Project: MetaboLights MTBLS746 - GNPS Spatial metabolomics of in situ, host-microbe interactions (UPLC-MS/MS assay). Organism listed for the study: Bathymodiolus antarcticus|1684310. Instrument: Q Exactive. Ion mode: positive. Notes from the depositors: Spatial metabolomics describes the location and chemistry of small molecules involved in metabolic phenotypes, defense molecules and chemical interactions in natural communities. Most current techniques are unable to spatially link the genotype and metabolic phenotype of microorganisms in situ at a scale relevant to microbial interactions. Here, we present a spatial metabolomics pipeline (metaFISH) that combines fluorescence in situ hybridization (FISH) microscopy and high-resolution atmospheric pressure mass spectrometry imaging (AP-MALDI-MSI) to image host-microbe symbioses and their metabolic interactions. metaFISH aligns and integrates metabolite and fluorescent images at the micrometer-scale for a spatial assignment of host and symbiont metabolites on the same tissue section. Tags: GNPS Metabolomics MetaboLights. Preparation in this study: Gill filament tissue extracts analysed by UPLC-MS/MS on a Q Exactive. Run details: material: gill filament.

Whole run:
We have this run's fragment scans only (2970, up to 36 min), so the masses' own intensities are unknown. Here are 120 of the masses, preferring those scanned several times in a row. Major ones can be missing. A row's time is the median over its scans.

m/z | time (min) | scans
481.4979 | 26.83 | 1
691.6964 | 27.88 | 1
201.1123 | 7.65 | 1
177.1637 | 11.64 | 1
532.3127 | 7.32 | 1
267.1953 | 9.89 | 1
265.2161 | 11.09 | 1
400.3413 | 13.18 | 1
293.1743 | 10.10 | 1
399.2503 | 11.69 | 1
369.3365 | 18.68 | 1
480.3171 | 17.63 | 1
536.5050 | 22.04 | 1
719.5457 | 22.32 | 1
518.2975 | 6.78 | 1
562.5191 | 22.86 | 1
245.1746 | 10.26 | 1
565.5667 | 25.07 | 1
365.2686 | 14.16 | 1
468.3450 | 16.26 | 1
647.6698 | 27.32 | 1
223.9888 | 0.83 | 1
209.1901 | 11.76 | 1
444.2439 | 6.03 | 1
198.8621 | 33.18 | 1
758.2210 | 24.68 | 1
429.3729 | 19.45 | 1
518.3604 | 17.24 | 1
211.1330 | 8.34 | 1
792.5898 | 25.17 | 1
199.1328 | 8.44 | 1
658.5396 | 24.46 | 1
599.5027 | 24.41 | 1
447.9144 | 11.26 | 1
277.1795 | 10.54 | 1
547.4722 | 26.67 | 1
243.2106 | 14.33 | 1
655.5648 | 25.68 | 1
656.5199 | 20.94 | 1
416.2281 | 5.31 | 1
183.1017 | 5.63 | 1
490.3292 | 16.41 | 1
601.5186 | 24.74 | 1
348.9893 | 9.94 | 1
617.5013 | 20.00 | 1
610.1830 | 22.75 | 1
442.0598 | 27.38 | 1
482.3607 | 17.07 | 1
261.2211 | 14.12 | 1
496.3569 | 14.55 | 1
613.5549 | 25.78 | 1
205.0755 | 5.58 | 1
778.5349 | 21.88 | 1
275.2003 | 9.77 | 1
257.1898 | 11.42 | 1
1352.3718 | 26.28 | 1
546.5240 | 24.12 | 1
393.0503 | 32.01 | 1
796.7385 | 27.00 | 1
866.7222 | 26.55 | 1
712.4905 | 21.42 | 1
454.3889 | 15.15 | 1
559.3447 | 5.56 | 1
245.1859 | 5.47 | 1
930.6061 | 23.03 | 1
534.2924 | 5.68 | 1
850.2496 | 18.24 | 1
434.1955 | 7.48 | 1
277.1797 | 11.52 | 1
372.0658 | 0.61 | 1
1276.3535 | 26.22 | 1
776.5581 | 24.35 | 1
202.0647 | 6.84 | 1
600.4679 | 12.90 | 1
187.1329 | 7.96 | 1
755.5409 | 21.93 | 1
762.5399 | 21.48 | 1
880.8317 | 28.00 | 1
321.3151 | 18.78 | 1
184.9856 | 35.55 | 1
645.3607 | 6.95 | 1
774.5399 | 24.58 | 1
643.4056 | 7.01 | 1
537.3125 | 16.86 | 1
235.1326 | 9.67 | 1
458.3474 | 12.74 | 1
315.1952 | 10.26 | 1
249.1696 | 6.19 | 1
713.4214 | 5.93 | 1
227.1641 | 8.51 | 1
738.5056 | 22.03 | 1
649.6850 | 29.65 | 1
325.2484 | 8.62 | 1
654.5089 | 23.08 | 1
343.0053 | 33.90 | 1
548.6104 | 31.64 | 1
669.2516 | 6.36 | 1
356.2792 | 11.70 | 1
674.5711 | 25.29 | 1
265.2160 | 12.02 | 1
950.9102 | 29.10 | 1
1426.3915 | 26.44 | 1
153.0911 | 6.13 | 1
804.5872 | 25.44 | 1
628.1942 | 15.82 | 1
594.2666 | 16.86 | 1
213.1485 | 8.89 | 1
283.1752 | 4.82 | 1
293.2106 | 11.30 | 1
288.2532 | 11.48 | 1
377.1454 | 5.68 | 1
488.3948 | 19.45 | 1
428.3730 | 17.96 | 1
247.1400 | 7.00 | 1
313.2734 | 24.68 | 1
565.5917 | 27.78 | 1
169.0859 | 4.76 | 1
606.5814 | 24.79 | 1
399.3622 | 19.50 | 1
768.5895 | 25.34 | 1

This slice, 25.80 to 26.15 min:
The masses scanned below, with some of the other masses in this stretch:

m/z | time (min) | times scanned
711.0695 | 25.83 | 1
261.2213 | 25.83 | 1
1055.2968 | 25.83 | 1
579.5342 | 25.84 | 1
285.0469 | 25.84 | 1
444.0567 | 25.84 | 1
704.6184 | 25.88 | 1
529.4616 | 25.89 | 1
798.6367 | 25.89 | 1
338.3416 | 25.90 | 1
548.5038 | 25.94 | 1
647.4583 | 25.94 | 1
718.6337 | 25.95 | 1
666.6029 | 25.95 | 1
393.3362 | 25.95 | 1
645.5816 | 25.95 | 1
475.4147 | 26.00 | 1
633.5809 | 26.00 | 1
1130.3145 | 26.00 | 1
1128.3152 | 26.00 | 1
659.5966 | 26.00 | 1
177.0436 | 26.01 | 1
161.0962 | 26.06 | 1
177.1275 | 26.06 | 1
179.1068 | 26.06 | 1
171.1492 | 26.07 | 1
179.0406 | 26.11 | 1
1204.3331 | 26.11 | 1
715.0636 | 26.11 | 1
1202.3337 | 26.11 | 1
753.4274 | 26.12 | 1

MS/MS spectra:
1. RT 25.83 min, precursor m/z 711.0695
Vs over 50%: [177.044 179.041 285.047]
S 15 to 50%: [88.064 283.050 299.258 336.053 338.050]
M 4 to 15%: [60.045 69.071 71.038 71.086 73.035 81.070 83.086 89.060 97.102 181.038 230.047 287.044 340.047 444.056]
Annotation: Fragments with one fitting formula: 97.102 C7H13+, 83.086 C6H11+, 71.086 C5H11+. No formula scored well. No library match.

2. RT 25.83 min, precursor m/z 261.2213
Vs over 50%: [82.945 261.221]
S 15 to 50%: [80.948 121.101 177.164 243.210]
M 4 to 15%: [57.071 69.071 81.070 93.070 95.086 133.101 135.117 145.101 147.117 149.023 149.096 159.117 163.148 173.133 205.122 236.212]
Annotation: The ion is C18H29O+. Confidence 1.00.
Annotated peaks:
  57.071: C4H9+
  69.071: C5H9+
  81.070: C6H9+
  93.070: C7H9+
  95.086: C7H11+
  121.101: C9H13+
  133.101: C10H13+
  135.117: C10H15+
  145.101: C11H13+
  147.117: C11H15+
  149.096: C10H13O+
  159.117: C12H15+
  163.148: C12H19+ loss of C6H10O
  173.133: C13H17+ loss of C5H12O
  177.164: C13H21+ loss of C5H8O
  243.210: C18H27+ loss of H2O
  261.221: precursor

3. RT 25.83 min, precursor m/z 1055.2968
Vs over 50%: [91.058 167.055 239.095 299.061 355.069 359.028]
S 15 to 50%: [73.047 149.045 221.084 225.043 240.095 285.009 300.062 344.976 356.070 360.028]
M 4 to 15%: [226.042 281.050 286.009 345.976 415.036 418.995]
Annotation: Reads as siloxane background ion. Confidence 0.95.

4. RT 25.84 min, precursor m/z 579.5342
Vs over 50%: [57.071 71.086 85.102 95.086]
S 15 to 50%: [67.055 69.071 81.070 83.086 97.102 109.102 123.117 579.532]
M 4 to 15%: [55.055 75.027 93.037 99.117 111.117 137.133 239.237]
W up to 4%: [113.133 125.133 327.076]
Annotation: C37H71O4+; most likely C37H72O5 as [M+H-H2O]+. No structure assigned. Confidence 0.86. Class: Glycerolipids.
Annotated peaks:
  55.055: C4H7+
  57.071: C4H9+
  67.055: C5H7+
  69.071: C5H9+
  71.086: C5H11+
  81.070: C6H9+
  83.086: C6H11+
  85.102: C6H13+
  95.086: C7H11+
  97.102: C7H13+
  99.117: C7H15+
  109.102: C8H13+
  111.117: C8H15+
  123.117: C9H15+
  137.133: C10H17+
  239.237: C16H31O+
  579.532: precursor

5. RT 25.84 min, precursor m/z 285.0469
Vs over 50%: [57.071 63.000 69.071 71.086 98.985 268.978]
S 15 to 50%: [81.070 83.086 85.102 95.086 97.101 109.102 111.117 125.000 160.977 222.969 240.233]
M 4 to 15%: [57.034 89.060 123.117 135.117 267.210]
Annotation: Fragments with one fitting formula: 89.060 C4H9O2+, 83.086 C6H11+, 81.070 C6H9+. No formula scored well. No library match.

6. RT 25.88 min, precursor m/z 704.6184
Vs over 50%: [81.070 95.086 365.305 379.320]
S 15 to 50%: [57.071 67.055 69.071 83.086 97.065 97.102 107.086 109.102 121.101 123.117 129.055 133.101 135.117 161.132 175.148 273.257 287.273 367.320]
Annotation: Best ion formula, uncertain: C44H82NO5+. Confidence 0.55.
Annotated peaks:
  57.071: C4H9+
  67.055: C5H7+
  69.071: C5H9+
  81.070: C6H9+
  83.086: C6H11+
  95.086: C7H11+
  97.065: C6H9O+
  97.102: C7H13+
  107.086: C8H11+
  109.102: C8H13+
  121.101: C9H13+
  123.117: C9H15+
  129.055: C6H9O3+
  133.101: C10H13+
  135.117: C10H15+
  161.132: C12H17+
  175.148: C13H19+

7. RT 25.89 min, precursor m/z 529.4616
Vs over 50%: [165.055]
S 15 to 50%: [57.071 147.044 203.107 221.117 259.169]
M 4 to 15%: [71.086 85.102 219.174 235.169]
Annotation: [M+H]+ of C35H60O3; a weak lead is CCCCCCCCCCCCCCCCCCOC(=O)C=Cc1cc(C(C)(C)C)c(O)c(C(C)(C)C)c1 or something close to it. Confidence 0.69.
Annotated peaks:
  57.071: C4H9+
  71.086: C5H11+
  85.102: C6H13+
  147.044: C9H7O2+
  165.055: C9H9O3+
  203.107: C13H15O2+
  219.174: C15H23O+
  221.117: C13H17O3+
  235.169: C15H23O2+
  259.169: C17H23O2+

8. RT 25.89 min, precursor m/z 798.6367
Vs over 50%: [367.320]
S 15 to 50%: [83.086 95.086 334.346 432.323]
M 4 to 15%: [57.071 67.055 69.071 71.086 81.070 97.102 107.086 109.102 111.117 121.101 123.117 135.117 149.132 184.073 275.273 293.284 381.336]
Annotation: Best ion formula, uncertain: C46H89NO7P+. Confidence 0.89.
Annotated peaks:
  57.071: C4H9+
  67.055: C5H7+
  69.071: C5H9+
  71.086: C5H11+
  81.070: C6H9+
  83.086: C6H11+
  95.086: C7H11+
  97.102: C7H13+
  107.086: C8H11+
  109.102: C8H13+
  111.117: C8H15+
  121.101: C9H13+
  123.117: C9H15+
  135.117: C10H15+
  149.132: C11H17+
  184.073: C5H15NO4P+
  275.273: C20H35+
  432.323: C27H44O4+•

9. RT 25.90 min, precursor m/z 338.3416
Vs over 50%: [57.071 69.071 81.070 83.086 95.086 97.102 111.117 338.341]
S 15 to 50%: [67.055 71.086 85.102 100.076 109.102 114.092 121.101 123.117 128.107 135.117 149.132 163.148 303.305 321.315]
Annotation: C22H44NO+; most likely C22H43NO as [M+H]+. No structure assigned. Confidence 0.95.
Annotated peaks:
  57.071: C4H9+
  67.055: C5H7+
  69.071: C5H9+
  71.086: C5H11+
  81.070: C6H9+
  83.086: C6H11+
  85.102: C6H13+
  95.086: C7H11+
  97.102: C7H13+
  100.076: C5H10NO+
  109.102: C8H13+
  111.117: C8H15+
  114.092: C6H12NO+
  121.101: C9H13+
  123.117: C9H15+
  128.107: C7H14NO+
  135.117: C10H15+
  149.132: C11H17+
  163.148: C12H19+
  303.305: C22H39+ loss of H2O + NH3
  321.315: C22H41O+ loss of NH3
  338.341: precursor

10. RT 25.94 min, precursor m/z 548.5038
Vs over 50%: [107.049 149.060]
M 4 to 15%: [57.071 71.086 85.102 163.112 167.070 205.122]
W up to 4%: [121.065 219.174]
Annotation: Likely Irganox 1076, CCCCCCCCCCCCCCCCCCOC(=O)CCc1cc(C(C)(C)C)c(O)c(C(C)(C)C)c1 or a close isomer (C35H62O3, [M+NH4]+). Confidence 0.83.
Annotated peaks:
  57.071: C4H9+
  71.086: C5H11+
  85.102: C6H13+
  107.049: C7H7O+
  149.060: C9H9O2+
  163.112: C11H15O+
  167.070: C9H11O3+
  205.122: C13H17O2+

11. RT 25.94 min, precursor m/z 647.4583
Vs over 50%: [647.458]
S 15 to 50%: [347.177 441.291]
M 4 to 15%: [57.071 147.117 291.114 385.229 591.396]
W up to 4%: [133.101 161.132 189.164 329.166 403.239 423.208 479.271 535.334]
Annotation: The ion is C42H64O3P+.

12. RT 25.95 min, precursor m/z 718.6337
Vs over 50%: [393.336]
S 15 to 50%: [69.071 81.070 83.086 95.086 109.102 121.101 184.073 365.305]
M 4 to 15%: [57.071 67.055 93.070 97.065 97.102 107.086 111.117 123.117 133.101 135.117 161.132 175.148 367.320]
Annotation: Level 3: DG 20:2_22:2 | C45H80O5 | [M+NH4]+.
Annotated peaks:
  57.071: C4H9+
  67.055: C5H7+
  69.071: C5H9+
  81.070: C6H9+
  83.086: C6H11+
  93.070: C7H9+
  95.086: C7H11+
  97.065: C6H9O+
  97.102: C7H13+
  107.086: C8H11+
  109.102: C8H13+
  111.117: C8H15+
  121.101: C9H13+
  123.117: C9H15+
  133.101: C10H13+
  135.117: C10H15+
  161.132: C12H17+
  175.148: C13H19+

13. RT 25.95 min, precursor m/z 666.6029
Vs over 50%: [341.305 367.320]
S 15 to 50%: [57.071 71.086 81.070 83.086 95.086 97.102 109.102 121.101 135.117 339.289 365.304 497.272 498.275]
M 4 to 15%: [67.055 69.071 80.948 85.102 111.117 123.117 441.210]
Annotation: The ion is C41H80NO5+.

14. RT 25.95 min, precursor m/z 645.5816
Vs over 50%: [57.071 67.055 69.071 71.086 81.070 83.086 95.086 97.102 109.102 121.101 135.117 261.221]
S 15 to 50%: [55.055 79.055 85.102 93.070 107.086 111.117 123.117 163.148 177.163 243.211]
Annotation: C42H77O4+; most likely C42H78O5 as [M+H-H2O]+. No structure assigned. Confidence 0.88.
Annotated peaks:
  55.055: C4H7+
  57.071: C4H9+
  67.055: C5H7+
  69.071: C5H9+
  71.086: C5H11+
  79.055: C6H7+
  81.070: C6H9+
  83.086: C6H11+
  85.102: C6H13+
  93.070: C7H9+
  95.086: C7H11+
  97.102: C7H13+
  107.086: C8H11+
  109.102: C8H13+
  111.117: C8H15+
  121.101: C9H13+
  123.117: C9H15+
  135.117: C10H15+
  163.148: C12H19+
  177.163: C13H21+
  243.211: C18H27+
  261.221: C18H29O+

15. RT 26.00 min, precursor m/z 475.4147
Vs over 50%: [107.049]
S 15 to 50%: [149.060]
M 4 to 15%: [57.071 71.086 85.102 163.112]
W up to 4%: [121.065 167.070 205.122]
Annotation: Likely octadecyl 3-(3-tert-butyl-4-hydroxyphenyl)propanoate, CCCCCCCCCCCCCCCCCCOC(=O)CCc1ccc(O)c(C(C)(C)C)c1 or a close isomer (C31H54O3, [M+H]+). Confidence 0.71. Class: Fatty Acyls.
Annotated peaks:
  57.071: C4H9+
  71.086: C5H11+
  85.102: C6H13+
  107.049: C7H7O+
  149.060: C9H9O2+
  163.112: C11H15O+

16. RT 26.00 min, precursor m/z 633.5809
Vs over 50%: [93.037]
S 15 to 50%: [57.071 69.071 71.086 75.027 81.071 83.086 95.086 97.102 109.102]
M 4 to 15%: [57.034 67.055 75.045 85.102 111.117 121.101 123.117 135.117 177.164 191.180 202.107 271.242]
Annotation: Best ion formula, uncertain: C41H77O4+. Confidence 0.74.
Annotated peaks:
  57.034: C3H5O+
  57.071: C4H9+
  67.055: C5H7+
  69.071: C5H9+
  71.086: C5H11+
  75.045: C3H7O2+
  81.071: C6H9+
  83.086: C6H11+
  85.102: C6H13+
  95.086: C7H11+
  97.102: C7H13+
  109.102: C8H13+
  111.117: C8H15+
  121.101: C9H13+
  123.117: C9H15+
  135.117: C10H15+
  177.164: C13H21+
  191.180: C14H23+
  271.242: C20H31+

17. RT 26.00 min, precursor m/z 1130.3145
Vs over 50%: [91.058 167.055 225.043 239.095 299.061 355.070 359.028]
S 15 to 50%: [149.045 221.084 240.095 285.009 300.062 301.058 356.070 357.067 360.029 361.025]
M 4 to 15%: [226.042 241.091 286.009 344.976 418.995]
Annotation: Reads as siloxane background ion. Confidence 0.95.

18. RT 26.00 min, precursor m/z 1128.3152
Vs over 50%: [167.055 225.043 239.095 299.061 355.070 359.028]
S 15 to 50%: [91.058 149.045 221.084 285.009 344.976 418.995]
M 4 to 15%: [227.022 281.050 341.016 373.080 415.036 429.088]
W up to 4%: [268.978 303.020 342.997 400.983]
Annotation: Reads as siloxane background ion. Confidence 0.95.

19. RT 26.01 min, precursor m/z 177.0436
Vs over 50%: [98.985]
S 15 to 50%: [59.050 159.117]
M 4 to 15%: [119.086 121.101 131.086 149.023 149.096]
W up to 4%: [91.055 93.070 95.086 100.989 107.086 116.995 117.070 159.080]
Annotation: Fragments with one fitting formula: 149.023 C8H5O3+. No formula scored well. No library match.

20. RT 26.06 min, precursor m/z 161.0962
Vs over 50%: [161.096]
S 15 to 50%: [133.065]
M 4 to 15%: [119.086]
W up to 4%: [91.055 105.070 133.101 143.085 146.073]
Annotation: The ion is C11H13O+. Confidence 1.00.
Annotated peaks:
  91.055: C7H7+ loss of C4H6O
  105.070: C8H9+ loss of C3H4O
  119.086: C9H11+ loss of C2H2O
  133.065: C9H9O+ loss of C2H4
  133.101: C10H13+ loss of CO
  143.085: C11H11+ loss of H2O
  161.096: precursor

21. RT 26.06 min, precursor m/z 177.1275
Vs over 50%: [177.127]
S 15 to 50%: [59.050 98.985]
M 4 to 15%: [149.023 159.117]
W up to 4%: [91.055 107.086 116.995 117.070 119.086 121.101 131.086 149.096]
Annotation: The ion is C12H17O+.

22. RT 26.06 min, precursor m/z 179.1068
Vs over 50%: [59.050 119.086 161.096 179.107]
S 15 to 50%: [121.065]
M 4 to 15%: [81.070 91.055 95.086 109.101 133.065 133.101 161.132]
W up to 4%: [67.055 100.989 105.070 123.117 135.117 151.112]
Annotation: C11H15O2+; most likely C11H14O2 as [M+H]+. No structure assigned. Confidence 0.96.
Ranked candidates for C11H14O2 [M+H]+:
  1-[4-(2-hydroxypropan-2-yl)phenyl]ethanone, CC(=O)c1ccc(C(C)(C)O)cc1, p=31%
  1-[3-(2-hydroxypropan-2-yl)phenyl]ethanone, CC(=O)c1cccc(C(C)(C)O)c1, p=8%
  none of these, p=61%
Annotated peaks:
  59.050: C3H7O+
  81.070: C6H9+ loss of C5H6O2
  91.055: C7H7+ loss of C4H8O2
  95.086: C7H11+ loss of C4H4O2
  109.101: C8H13+ loss of C3H2O2
  119.086: C9H11+ loss of C2H4O2
  121.065: C8H9O+ loss of C3H6O
  133.065: C9H9O+ loss of C2H6O
  133.101: C10H13+ loss of CH2O2
  161.096: C11H13O+ loss of H2O
  179.107: precursor

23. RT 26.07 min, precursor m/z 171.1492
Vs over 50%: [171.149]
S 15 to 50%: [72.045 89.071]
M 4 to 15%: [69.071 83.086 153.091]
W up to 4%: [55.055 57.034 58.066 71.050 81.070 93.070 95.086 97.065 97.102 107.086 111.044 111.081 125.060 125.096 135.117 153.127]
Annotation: [M+H]+ of C9H18N2O; a weak lead is 3-Cyclohexyl-1,1-dimethylurea, CN(C)C(=O)NC1CCCCC1 or something close to it. Confidence 0.55.
Ranked candidates for C9H18N2O [M+H]+:
  3-Cyclohexyl-1,1-dimethylurea, CN(C)C(=O)NC1CCCCC1, p=32%
  none of these, p=68%
Annotated peaks:
  55.055: C4H7+
  58.066: C3H8N+
  69.071: C5H9+
  72.045: C3H6NO+ loss of C6H13N
  83.086: C6H11+ loss of C3H8N2O
  89.071: C3H9N2O+ loss of C6H10
  93.070: C7H9+
  95.086: C7H11+ loss of C2H8N2O
  97.102: C7H13+ loss of C2H6N2O
  107.086: C8H11+
  111.081: C7H11O+ loss of C2H8N2
  125.096: C8H13O+ loss of CH6N2
  171.149: precursor

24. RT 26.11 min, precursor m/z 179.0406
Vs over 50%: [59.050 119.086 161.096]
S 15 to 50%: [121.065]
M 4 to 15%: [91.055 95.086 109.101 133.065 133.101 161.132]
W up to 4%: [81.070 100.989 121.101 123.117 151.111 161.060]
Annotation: Fragments with one fitting formula: 133.065 C9H9O+. No formula scored well. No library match.

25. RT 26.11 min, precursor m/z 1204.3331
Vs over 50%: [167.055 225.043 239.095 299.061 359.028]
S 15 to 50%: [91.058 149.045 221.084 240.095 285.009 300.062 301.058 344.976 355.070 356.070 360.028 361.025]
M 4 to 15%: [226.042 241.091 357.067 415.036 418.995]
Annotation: Reads as siloxane background ion. Confidence 0.95.

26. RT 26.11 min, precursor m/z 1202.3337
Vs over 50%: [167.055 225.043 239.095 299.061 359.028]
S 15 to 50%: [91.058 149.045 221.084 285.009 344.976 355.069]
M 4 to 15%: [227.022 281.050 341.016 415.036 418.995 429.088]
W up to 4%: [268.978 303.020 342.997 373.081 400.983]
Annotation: Reads as siloxane background ion. Confidence 0.95.

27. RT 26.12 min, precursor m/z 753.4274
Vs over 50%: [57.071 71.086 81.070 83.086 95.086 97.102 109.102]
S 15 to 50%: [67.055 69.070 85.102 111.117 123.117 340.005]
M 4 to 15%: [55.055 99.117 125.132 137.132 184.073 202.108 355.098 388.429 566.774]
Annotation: Fragments with one fitting formula: 137.132 C10H17+, 125.132 C9H17+, 123.117 C9H15+, 111.117 C8H15+, 109.102 C8H13+, 99.117 C7H15+, 97.102 C7H13+, 95.086 C7H11+, 85.102 C6H13+, 83.086 C6H11+, 81.070 C6H9+, 71.086 C5H11+, 69.070 C5H9+, 67.055 C5H7+. No formula scored well. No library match.

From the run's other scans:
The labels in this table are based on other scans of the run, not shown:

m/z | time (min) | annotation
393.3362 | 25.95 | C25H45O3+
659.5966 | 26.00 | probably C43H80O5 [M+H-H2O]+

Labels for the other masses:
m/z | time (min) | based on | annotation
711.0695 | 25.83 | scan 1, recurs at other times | unknown (perhaps background, or a peak's tail)
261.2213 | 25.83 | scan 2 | C18H29O+
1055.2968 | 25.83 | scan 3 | probably a siloxane background ion
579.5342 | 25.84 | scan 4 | probably C37H72O5 [M+H-H2O]+
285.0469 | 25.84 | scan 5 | unknown
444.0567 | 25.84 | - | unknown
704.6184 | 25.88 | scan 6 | tentatively C44H82NO5+
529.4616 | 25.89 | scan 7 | tentatively CCCCCCCCCCCCCCCCCCOC(=O)C=Cc1cc(C(C)(C)C)c(O)c(C(C)(C)C)c1 or an isomer, C35H60O3 [M+H]+, usually a lab contaminant
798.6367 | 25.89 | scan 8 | tentatively C46H89NO7P+
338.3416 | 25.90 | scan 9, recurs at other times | probably C22H43NO [M+H]+ (perhaps background, or a peak's tail)
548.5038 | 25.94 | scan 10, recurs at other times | likely Irganox 1076 or an isomer, C35H62O3 [M+NH4]+, usually a lab contaminant (perhaps background, or a peak's tail)
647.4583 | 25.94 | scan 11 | probably C42H64O3P+
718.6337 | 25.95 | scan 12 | DG 20:2_22:2, C45H80O5 [M+NH4]+
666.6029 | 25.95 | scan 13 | probably C41H80NO5+
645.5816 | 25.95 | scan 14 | probably C42H78O5 [M+H-H2O]+
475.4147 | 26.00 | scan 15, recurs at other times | likely octadecyl 3-(3-tert-butyl-4-hydroxyphenyl)propanoate or an isomer, C31H54O3 [M+H]+, usually a lab contaminant (perhaps background, or a peak's tail)
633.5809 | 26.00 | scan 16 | tentatively C41H77O4+
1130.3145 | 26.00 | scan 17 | probably a siloxane background ion
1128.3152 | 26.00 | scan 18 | probably a siloxane background ion
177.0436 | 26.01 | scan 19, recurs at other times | unknown (perhaps background, or a peak's tail)
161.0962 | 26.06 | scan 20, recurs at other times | C11H13O+ (perhaps background, or a peak's tail)
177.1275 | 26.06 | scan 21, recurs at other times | probably C12H17O+ (perhaps background, or a peak's tail)
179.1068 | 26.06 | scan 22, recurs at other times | probably C11H14O2 [M+H]+ (perhaps background, or a peak's tail)
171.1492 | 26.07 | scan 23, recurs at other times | tentatively 3-Cyclohexyl-1,1-dimethylurea or an isomer, C9H18N2O [M+H]+ (perhaps background, or a peak's tail)
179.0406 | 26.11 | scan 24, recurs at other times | unknown (perhaps background, or a peak's tail)
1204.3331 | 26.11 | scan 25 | probably a siloxane background ion
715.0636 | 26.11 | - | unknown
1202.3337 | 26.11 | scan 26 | probably a siloxane background ion
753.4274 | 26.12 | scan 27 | unknown